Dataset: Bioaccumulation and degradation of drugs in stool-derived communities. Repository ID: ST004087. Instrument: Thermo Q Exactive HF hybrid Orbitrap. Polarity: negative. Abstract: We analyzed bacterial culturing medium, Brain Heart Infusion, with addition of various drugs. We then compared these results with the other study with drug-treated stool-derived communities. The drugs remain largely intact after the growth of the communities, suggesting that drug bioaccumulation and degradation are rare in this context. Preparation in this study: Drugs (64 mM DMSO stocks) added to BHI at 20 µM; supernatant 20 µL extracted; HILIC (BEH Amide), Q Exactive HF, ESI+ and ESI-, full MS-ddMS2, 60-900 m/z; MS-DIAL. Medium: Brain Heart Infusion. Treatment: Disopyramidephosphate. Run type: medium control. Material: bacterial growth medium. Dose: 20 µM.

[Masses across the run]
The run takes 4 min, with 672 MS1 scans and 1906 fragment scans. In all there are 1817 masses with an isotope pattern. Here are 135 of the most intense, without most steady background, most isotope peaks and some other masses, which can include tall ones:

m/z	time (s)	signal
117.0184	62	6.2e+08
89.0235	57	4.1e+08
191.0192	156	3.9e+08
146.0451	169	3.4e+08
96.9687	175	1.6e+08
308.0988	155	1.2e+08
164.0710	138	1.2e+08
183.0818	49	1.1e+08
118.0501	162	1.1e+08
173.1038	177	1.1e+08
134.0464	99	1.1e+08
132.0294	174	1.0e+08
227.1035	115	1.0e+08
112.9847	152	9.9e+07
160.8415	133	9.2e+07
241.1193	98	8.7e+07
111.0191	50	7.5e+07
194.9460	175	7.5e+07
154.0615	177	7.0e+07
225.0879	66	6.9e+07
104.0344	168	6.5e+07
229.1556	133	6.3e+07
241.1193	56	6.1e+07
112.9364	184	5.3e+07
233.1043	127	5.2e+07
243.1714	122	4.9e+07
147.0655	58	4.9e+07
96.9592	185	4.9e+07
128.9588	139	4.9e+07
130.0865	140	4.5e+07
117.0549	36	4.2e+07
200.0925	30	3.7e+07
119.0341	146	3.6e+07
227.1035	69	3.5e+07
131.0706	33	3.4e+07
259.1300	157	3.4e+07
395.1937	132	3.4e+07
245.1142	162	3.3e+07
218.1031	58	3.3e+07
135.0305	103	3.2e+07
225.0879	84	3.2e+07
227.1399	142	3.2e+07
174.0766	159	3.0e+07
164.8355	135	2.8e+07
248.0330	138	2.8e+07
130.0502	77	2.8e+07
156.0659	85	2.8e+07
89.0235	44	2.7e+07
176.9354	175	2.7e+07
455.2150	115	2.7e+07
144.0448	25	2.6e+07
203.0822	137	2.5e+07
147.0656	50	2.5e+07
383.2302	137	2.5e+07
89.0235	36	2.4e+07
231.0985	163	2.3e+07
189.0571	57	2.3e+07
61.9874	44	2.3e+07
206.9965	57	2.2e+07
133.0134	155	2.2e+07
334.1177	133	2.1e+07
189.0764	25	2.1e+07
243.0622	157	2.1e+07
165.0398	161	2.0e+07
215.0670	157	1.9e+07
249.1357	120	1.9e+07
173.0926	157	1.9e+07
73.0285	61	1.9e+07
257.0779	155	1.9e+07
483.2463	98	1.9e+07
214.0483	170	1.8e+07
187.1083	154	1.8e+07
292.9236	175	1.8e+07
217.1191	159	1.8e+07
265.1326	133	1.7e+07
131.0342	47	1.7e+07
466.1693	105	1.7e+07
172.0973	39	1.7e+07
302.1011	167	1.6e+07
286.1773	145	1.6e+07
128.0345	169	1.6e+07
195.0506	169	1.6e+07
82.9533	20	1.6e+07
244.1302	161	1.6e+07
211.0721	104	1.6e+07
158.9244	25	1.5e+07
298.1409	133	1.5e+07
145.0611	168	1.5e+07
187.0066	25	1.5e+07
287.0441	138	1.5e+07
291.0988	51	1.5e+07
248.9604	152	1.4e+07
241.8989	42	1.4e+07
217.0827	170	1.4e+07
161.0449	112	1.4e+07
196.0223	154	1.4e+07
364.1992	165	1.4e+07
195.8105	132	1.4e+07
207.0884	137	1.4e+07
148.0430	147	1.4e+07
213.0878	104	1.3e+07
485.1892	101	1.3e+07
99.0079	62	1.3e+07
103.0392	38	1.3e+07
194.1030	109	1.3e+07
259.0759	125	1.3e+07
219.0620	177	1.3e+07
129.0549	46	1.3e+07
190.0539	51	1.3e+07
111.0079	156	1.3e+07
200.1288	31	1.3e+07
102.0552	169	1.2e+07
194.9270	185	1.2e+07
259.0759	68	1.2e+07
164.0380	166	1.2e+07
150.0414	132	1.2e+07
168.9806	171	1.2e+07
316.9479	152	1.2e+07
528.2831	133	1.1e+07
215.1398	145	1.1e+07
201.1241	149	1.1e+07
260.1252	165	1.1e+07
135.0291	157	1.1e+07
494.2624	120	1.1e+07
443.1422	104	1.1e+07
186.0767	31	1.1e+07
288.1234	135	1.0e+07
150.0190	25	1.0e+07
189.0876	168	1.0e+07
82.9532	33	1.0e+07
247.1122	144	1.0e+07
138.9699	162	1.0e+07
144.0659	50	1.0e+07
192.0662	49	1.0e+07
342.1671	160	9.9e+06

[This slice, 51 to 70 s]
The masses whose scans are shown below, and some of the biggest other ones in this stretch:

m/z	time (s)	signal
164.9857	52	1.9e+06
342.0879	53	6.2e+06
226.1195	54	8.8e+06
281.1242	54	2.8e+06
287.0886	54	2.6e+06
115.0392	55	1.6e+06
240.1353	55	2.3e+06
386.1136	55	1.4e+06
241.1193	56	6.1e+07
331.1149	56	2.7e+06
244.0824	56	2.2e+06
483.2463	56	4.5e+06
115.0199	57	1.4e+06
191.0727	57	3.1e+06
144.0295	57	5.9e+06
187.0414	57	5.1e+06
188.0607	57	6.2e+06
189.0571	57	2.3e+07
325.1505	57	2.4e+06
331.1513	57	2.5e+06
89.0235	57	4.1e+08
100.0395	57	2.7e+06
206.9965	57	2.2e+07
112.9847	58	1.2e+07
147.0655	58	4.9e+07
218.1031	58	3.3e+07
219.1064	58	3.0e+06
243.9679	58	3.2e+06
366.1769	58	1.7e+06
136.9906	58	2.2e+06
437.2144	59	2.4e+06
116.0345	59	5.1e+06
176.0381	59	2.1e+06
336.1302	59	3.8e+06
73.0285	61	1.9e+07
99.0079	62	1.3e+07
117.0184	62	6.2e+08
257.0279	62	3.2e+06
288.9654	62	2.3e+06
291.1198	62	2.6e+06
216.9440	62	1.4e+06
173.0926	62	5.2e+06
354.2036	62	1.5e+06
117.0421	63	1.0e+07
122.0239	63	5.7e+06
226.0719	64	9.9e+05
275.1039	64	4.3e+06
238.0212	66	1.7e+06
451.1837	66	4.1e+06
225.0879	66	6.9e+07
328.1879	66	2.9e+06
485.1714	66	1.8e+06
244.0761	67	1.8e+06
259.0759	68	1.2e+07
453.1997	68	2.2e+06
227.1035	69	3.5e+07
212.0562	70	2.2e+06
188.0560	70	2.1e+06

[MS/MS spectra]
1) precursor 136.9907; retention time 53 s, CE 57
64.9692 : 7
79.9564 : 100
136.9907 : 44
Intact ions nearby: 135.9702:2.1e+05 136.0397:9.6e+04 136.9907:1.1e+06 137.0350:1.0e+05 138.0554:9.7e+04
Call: Ion C3H5O4S-, likely [M-H]- of C3H6O4S; structure open. Estimated probability 0.99.
Possible structures for C3H6O4S [M-H]- (probability):
  0.12 2-oxopropane-1-sulfonic acid, CC(=O)CS(=O)(=O)O
  0.04 oxiran-2-ylmethanesulfonic acid, O=S(=O)(O)CC1CO1
  0.84 none of these
Annotated peaks:
  64.9692 HO2S- (C3H4O2 lost)
  136.9907 C3H5O4S- precursor

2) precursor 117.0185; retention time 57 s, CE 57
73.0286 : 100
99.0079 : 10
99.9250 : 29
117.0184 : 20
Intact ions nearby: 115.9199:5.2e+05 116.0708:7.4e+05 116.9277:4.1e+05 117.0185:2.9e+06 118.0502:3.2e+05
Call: Composition C4H5O4-; not identified further. Estimated probability 1.00.
Annotated peaks:
  73.0286 C3H5O2- (CO2 lost)
  99.0079 C4H3O3- (H2O lost)
  117.0184 C4H5O4- precursor

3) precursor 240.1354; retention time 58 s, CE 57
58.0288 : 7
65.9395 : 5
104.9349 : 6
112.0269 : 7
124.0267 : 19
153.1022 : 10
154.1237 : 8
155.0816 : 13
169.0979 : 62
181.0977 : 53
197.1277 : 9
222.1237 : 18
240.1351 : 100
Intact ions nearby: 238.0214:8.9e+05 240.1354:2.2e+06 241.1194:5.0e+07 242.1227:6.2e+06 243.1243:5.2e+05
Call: Tentatively CC(C)CC1NC(=O)C(CCC(N)=O)NC1=O or a related isomer (C11H19N3O3, [M-H]-). Estimated probability 0.51. Likely class: Carboxylic acids and derivatives.
Annotated peaks:
  58.0288 C2H4NO- (C9H14N2O2 lost)
  153.1022 C8H13N2O- (C3H5NO2 lost)
  154.1237 C9H16NO- (C2H2N2O2 lost)
  155.0816 C7H11N2O2- (C4H7NO lost)
  169.0979 C8H13N2O2- (C3H5NO lost)
  181.0977 C9H13N2O2- (C2H5NO lost)
  197.1277 C10H17N2O2- (HNCO lost)
  222.1237 C11H16N3O2- (H2O lost)
  240.1351 C11H18N3O3- precursor

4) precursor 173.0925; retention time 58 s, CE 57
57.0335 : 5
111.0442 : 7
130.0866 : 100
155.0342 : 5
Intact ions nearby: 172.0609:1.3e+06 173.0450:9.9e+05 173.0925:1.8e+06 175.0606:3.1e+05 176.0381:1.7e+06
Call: Ion C7H13N2O3-, likely [M-H]- of C7H14N2O3; structure open. Estimated probability 0.98. Likely class: Carboxylic acids and derivatives.
Possible structures for C7H14N2O3 [M-H]- (probability):
  0.19 CC(C)CC(NC(N)=O)C(=O)O
  0.15 2-(carbamoylamino)-3-methylpentanoic acid, CCC(C)C(NC(N)=O)C(=O)O
  0.66 none of these
Annotated peaks:
  57.0335 C3H5O- (C4H8N2O2 lost)
  111.0442 C6H7O2- (CH6N2O lost)
  130.0866 C6H12NO2- (HNCO lost)

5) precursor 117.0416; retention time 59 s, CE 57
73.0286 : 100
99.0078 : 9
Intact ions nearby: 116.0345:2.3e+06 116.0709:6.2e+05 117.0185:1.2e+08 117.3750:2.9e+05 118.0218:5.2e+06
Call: Reads as multiply charged ion. Another ion of the same compound would help confirm this. Estimated probability 0.90. The spectrum may be mixed.

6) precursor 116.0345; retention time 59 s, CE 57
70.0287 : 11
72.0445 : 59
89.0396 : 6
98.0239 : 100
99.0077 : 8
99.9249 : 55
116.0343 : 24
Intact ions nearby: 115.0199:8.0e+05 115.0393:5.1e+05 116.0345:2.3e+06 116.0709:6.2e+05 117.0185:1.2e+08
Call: Composition C4H6NO3-; not identified further. This scan alone may not settle the call. Estimated probability 0.96.
Annotated peaks:
  70.0287 C3H4NO- (CH2O2 lost)
  72.0445 C3H6NO- (CO2 lost)
  98.0239 C4H4NO2- (H2O lost)
  99.0077 C4H3O3- (NH3 lost)
  116.0343 C4H6NO3- precursor

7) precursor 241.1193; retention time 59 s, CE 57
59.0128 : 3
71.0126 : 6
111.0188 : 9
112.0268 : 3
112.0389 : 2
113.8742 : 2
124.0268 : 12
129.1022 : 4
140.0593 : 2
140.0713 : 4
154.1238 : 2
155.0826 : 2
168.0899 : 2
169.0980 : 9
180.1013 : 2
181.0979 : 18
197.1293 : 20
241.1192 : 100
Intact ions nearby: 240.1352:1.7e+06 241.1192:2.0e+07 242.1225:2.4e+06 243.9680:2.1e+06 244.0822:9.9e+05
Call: Composition C11H17N2O4-; not identified further. Estimated probability 1.00.
Annotated peaks:
  59.0128 C2H3O2- (C9H14N2O2 lost)
  71.0126 C3H3O2- (C8H14N2O2 lost)
  111.0188 C4H3N2O2- (C7H14O2 lost)
  112.0389 C5H6NO2- (C6H11NO2 lost)
  129.1022 C6H13N2O- (C5H4O3 lost)
  140.0713 C7H10NO2- (C4H7NO2 lost)
  154.1238 C9H16NO- (C2HNO3 lost)
  155.0826 C7H11N2O2- (C4H6O2 lost)
  169.0980 C8H13N2O2- (C3H4O2 lost)
  180.1013 C10H14NO2- (CH3NO2 lost)
  181.0979 C9H13N2O2- (C2H4O2 lost)
  197.1293 C10H17N2O2- (CO2 lost)
  241.1192 C11H17N2O4- precursor

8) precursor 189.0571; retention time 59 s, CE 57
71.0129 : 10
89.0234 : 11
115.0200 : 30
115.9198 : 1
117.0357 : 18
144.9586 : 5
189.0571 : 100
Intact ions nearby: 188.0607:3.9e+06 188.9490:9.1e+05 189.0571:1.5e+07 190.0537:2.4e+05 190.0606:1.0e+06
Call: Formula candidates: C8H13O3S-, score 0.60. Top candidate: [M-H]- of C8H14O3S. If C8H13O3S-: peaks explained: 117.0357 C5H9OS-, 115.0200 C5H7OS-, 89.0234 C3H5O3-, 71.0129 C3H3O2-.

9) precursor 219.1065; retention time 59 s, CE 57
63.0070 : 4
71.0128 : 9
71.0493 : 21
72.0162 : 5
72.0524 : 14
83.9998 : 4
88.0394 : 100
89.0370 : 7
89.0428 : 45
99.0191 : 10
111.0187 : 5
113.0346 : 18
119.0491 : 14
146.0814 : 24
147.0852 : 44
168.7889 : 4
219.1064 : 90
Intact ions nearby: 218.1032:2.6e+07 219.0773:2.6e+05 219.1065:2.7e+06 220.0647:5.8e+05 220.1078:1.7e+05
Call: Ion C9H16NO5-, likely [M-H]- of C9H17NO5; structure open. The selected precursor is its M+1 isotope peak. Estimated probability 0.81.

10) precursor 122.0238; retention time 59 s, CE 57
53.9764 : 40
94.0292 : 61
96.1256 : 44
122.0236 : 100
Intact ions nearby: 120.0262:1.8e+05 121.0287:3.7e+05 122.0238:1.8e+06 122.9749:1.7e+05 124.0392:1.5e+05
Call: Best ion formula, uncertain: C6H4NO2-.

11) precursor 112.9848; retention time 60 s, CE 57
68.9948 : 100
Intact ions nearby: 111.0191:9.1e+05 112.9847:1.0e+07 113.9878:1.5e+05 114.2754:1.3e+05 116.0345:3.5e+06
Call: Likely Trifluoroacetic acid, O=C(O)C(F)(F)F (C2HF3O2, [M-H]-). Estimated probability 0.77. Likely class: Carboxylic acids and derivatives. This scan alone may not settle the call.
Possible structures for C2HF3O2 [M-H]- (probability):
  0.77 Trifluoroacetic acid, O=C(O)C(F)(F)F
  0.23 none of these
Annotated peaks:
  68.9948 CF3- (CO2 lost)

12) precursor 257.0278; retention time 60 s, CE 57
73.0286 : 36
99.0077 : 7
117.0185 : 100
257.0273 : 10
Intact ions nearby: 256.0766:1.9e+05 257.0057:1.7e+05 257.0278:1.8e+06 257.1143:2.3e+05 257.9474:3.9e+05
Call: Best ion formula, uncertain: C10H9O8-. This scan alone may not settle the call. Estimated probability 0.69.
Annotated peaks:
  73.0286 C3H5O2- (C7H4O6 lost)
  99.0077 C4H3O3- (C6H6O5 lost)
  117.0185 C4H5O4- (C6H4O4 lost)
  257.0273 C10H9O8- precursor

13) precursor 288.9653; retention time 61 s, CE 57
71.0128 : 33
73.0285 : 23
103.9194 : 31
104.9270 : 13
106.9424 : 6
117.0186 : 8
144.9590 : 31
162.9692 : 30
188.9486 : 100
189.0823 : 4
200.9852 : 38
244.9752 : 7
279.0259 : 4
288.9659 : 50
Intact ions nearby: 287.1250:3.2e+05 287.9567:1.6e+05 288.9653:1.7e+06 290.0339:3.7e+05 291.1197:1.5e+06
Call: Reads as inorganic or metal-containing ion. Estimated probability 0.80.

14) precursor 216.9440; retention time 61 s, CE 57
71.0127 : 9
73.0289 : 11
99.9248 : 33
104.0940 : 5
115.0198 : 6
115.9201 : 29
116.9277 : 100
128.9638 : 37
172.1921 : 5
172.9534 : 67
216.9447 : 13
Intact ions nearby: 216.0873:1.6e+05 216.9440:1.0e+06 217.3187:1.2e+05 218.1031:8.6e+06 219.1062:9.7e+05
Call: Reads as inorganic or metal-containing ion. Estimated probability 0.80.

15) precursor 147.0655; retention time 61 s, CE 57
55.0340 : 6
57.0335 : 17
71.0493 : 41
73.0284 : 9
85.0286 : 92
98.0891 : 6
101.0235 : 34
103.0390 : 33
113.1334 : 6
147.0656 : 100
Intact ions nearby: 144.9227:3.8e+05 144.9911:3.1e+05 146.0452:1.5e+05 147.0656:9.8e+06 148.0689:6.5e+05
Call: Composition C6H11O4-; not identified further. Estimated probability 1.00.
Annotated peaks:
  57.0335 C3H5O- (C3H6O3 lost)
  71.0493 C4H7O- (C2H4O3 lost)
  73.0284 C3H5O2- (C3H6O2 lost)
  85.0286 C4H5O2- (C2H6O2 lost)
  101.0235 C4H5O3- (C2H6O lost)
  103.0390 C4H7O3- (C2H4O lost)
  147.0656 C6H11O4- precursor

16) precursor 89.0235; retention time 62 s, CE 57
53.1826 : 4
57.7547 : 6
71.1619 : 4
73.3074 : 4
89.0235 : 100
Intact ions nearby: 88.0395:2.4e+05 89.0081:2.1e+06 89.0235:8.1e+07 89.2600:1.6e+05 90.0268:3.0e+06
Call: Composition C3H5O3-; not identified further. This scan alone may not settle the call.

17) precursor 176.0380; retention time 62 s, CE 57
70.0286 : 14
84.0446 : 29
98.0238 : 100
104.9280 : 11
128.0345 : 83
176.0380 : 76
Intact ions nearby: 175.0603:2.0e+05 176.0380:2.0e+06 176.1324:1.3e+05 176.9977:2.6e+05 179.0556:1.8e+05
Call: Likely N-formyl-l-methionine, CSCCC(NC=O)C(=O)O (C6H11NO3S, [M-H]-). Estimated probability 0.74. Likely class: Carboxylic acids and derivatives.
Possible structures for C6H11NO3S [M-H]- (probability):
  0.74 N-formyl-l-methionine, CSCCC(NC=O)C(=O)O
  0.26 none of these
Annotated peaks:
  70.0286 C3H4NO- (C3H6O2S lost)
  84.0446 C4H6NO- (C2H4O2S lost)
  98.0238 C4H4NO2- (C2H6OS lost)
  128.0345 C5H6NO3- (CH4S lost)
  176.0380 C6H10NO3S- precursor

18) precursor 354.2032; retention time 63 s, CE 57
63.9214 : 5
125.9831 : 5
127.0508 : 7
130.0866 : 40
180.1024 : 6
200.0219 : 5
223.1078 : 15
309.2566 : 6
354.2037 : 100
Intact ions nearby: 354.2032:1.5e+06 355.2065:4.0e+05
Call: Best ion formula, uncertain: C17H28N3O5-. Estimated probability 0.53.
Annotated peaks:
  125.9831 C4NO4-
  127.0508 C5H7N2O2-
  130.0866 C6H12NO2-
  180.1024 C10H14NO2- (C7H14N2O3 lost)
  223.1078 C11H15N2O3- (C6H13NO2 lost)
  354.2037 C17H28N3O5- precursor

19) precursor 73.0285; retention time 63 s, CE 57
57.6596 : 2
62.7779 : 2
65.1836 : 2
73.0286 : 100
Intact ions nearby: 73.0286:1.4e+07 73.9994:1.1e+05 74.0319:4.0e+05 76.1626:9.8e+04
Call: Comes out with scan 2, whose fragments include this mass, so it may be a piece formed before the scan. Without that clue: Composition C3H5O2-; not identified further. May be an in-source fragment.

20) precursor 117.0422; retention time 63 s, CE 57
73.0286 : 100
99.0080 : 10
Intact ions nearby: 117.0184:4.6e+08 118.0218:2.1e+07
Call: Best ion formula, uncertain: C2H5N4O2-. This scan alone may not settle the call. Estimated probability 0.75. The spectrum may be mixed.
Possible structures for C2H6N4O2 [M-H]- (probability):
  0.18 Biurea, NC(=O)NNC(N)=O
  0.82 none of these

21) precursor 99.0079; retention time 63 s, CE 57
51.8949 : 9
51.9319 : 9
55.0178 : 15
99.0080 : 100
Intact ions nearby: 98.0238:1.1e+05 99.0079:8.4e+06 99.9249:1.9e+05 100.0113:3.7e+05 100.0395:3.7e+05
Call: Comes out with scan 2, whose fragments include this mass, so it may be a piece formed before the scan. Going by this scan only: Best ion formula, uncertain: C4H3O3-.

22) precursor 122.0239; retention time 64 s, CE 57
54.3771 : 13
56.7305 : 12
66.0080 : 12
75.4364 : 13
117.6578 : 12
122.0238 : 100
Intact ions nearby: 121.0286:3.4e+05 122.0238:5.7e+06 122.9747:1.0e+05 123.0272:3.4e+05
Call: Best ion formula, uncertain: C6H4NO2-. This scan alone may not settle the call.

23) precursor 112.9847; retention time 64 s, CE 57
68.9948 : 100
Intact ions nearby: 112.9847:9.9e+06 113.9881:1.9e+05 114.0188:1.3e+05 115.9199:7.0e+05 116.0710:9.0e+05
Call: Likely Trifluoroacetic acid, O=C(O)C(F)(F)F (C2HF3O2, [M-H]-). Estimated probability 0.76. Likely class: Carboxylic acids and derivatives. This scan alone may not settle the call.
Possible structures for C2HF3O2 [M-H]- (probability):
  0.76 Trifluoroacetic acid, O=C(O)C(F)(F)F
  0.24 none of these
Annotated peaks:
  68.9948 CF3- (CO2 lost)

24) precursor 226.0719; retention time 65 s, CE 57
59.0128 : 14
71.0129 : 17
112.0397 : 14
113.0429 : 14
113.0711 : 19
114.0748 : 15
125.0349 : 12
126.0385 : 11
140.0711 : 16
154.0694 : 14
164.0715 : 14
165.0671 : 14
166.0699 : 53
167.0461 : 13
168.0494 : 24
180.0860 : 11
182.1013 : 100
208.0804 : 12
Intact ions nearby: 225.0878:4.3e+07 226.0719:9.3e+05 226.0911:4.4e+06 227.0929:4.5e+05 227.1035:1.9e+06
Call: Best ion formula, uncertain: C10H12NO5-. Another ion of the same compound would help confirm this. The spectrum may be mixed.

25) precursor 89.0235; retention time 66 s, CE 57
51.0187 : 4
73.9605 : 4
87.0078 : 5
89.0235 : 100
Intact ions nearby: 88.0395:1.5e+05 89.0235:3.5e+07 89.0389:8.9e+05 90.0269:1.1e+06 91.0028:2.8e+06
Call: Best ion formula, uncertain: C3H5O3-.

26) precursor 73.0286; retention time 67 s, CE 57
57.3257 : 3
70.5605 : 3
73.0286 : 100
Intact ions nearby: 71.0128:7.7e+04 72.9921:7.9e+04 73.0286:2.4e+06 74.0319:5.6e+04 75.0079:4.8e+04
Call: Appears at about the same time as scan 2, which has this ion among its fragments, so it may be a piece formed before the scan. From this scan alone: Composition C3H5O2-; not identified further. May be an in-source fragment.

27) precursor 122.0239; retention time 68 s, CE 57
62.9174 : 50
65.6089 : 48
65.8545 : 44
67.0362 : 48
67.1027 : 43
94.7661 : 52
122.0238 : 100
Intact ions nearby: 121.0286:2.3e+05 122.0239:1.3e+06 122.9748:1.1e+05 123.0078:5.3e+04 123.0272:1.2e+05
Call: Best ion formula, uncertain: C6H4NO2-. This scan alone may not settle the call. Some main peaks are unassigned, so the spectrum may be mixed.

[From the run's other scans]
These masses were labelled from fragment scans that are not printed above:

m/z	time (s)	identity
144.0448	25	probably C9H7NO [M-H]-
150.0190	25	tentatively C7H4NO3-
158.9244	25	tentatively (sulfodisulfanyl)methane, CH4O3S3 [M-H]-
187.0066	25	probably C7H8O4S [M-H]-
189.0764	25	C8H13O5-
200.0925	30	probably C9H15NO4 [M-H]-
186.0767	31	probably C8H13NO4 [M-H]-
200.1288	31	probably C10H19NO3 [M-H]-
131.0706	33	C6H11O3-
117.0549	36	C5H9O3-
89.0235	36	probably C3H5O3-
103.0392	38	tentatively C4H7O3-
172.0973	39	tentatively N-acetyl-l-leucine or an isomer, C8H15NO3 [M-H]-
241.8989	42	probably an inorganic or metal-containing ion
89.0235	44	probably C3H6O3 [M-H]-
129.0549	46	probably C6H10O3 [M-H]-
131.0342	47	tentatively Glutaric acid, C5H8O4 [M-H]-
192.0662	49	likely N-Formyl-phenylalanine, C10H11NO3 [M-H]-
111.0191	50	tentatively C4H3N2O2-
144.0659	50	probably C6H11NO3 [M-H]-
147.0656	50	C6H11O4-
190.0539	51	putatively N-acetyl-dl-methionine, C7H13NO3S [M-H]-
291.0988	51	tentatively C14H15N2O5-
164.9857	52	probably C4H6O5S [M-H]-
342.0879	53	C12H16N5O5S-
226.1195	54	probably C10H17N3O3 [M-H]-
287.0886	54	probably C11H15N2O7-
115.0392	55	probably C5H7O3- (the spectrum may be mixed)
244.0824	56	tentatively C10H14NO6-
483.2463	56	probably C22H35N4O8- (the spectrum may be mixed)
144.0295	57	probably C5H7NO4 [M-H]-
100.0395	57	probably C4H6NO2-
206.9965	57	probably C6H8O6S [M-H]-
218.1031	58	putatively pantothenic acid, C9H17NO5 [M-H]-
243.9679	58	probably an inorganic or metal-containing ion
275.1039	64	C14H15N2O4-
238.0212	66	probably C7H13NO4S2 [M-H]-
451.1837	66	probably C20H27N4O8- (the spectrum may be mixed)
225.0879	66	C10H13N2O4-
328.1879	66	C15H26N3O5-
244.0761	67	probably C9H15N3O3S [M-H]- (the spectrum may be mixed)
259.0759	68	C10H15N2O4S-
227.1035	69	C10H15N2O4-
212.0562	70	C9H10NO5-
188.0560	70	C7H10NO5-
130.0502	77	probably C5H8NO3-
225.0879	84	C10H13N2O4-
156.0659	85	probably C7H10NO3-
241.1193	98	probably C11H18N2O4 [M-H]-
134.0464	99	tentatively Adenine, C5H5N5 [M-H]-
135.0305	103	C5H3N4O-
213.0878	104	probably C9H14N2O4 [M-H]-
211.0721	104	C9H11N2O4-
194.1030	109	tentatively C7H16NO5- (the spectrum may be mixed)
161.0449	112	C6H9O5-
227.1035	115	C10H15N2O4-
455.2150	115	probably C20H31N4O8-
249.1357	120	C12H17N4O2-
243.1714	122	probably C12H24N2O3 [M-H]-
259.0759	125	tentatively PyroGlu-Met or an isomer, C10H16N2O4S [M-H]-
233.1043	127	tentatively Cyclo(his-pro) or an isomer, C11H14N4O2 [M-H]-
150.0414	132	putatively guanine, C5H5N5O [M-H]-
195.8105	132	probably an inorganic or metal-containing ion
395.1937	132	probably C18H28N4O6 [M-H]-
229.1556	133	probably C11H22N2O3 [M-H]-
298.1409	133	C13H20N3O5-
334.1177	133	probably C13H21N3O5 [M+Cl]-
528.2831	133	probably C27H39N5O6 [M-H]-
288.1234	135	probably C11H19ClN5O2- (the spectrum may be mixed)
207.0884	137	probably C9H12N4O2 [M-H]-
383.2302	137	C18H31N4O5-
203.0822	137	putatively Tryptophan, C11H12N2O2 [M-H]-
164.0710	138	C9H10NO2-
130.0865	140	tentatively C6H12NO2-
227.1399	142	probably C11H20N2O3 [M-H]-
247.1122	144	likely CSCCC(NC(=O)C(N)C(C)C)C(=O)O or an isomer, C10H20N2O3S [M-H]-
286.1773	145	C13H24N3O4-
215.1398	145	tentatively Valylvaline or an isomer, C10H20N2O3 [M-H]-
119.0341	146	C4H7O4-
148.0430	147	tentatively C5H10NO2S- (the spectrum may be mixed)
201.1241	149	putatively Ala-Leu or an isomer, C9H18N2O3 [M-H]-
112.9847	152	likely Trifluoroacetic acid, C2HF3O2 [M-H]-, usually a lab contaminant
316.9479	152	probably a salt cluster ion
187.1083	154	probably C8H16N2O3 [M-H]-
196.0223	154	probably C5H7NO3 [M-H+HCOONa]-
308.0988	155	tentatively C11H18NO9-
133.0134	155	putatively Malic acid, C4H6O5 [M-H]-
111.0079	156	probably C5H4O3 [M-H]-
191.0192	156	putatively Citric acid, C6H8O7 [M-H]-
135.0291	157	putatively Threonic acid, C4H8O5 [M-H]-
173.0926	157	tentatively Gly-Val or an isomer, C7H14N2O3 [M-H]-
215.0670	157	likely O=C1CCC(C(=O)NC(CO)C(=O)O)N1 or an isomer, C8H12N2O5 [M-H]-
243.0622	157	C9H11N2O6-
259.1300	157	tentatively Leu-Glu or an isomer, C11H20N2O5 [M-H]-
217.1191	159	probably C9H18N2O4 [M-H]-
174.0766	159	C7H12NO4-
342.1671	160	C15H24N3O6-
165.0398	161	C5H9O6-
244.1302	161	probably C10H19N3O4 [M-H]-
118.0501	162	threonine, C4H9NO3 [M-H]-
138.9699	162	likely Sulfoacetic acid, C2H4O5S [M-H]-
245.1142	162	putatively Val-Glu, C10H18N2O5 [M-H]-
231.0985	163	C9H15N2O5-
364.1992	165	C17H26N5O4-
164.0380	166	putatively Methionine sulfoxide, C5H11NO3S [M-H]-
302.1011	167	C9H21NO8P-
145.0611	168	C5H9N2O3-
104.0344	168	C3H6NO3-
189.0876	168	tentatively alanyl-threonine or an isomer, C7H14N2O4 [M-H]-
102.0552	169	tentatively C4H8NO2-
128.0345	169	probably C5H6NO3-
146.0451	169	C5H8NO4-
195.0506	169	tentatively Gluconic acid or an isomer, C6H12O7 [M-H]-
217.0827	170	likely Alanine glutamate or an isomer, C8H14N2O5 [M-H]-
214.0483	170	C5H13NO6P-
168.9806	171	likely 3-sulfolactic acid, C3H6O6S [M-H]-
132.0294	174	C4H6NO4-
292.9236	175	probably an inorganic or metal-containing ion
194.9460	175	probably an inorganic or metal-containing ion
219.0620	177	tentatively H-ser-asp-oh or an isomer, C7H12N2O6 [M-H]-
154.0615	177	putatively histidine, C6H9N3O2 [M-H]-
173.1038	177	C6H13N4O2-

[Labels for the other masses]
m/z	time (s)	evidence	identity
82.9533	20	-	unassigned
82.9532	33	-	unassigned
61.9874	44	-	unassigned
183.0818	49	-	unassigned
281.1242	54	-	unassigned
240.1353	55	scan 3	tentatively CC(C)CC1NC(=O)C(CCC(N)=O)NC1=O or an isomer, C11H19N3O3 [M-H]-
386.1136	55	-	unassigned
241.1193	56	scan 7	C11H17N2O4-
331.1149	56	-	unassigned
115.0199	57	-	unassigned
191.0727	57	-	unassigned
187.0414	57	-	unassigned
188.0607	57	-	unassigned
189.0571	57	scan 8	unassigned
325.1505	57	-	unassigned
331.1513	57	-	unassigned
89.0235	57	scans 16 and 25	probably C3H5O3-
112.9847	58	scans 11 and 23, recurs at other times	likely Trifluoroacetic acid, C2HF3O2 [M-H]-, usually a lab contaminant (perhaps background, or a peak's tail)
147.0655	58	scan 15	C6H11O4-
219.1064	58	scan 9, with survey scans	probably an isotope peak of 218.1031
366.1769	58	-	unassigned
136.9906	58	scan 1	probably C3H6O4S [M-H]-
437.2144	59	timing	probably [2M-H]- of the molecule that gives 218.1031 (putatively pantothenic acid)
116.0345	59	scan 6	probably C4H6NO3-
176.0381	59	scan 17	likely N-formyl-l-methionine, C6H11NO3S [M-H]-
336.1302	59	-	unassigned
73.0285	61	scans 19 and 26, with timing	C3H5O2-, probably an in-source fragment of the molecule that gives 117.0184 (C4H5O4-)
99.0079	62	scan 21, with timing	C4H3O3-, probably an in-source fragment of the molecule that gives 117.0184 (C4H5O4-)
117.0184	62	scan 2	C4H5O4-
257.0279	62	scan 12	tentatively C10H9O8-
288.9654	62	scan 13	probably an inorganic or metal-containing ion
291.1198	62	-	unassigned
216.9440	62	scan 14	probably an inorganic or metal-containing ion
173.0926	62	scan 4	probably C7H14N2O3 [M-H]-
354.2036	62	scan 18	tentatively C17H28N3O5-
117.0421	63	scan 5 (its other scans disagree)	probably a multiply charged ion
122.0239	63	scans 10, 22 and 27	tentatively C6H4NO2-
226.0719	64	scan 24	tentatively C10H12NO5- (the spectrum may be mixed)
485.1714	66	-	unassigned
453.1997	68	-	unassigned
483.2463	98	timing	probably [2M-H]- of the molecule that gives 241.1193 (C11H18N2O4)
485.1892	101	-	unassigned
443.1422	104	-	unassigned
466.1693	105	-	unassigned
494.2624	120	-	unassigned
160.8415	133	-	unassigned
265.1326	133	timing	probably [M+Cl]- of the molecule that gives 229.1556 (C11H22N2O3)
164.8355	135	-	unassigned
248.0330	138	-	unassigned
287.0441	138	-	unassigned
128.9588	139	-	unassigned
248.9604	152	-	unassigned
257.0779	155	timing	probably [2M-H]- of the molecule that gives 196.0223 (C5H7NO3)
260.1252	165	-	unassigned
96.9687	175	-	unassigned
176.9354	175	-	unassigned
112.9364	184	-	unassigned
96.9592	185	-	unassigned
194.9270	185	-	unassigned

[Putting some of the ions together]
- At 58 s, 2 masses probably come from one molecule, putatively pantothenic acid (C9H17NO5): 218.1031 [M-H]- and 437.2144 [2M-H]-.
- At 98 s, 2 masses probably come from one molecule, C11H18N2O4: 241.1193 [M-H]- and 483.2463 [2M-H]-.
- At 133 s, 2 masses probably come from one molecule, C11H22N2O3: 229.1556 [M-H]- and 265.1326 [M+Cl]-.
- At 154 s, 2 masses probably come from one molecule, C5H7NO3: 196.0223 [M-H+HCOONa]- and 257.0779 [2M-H]-.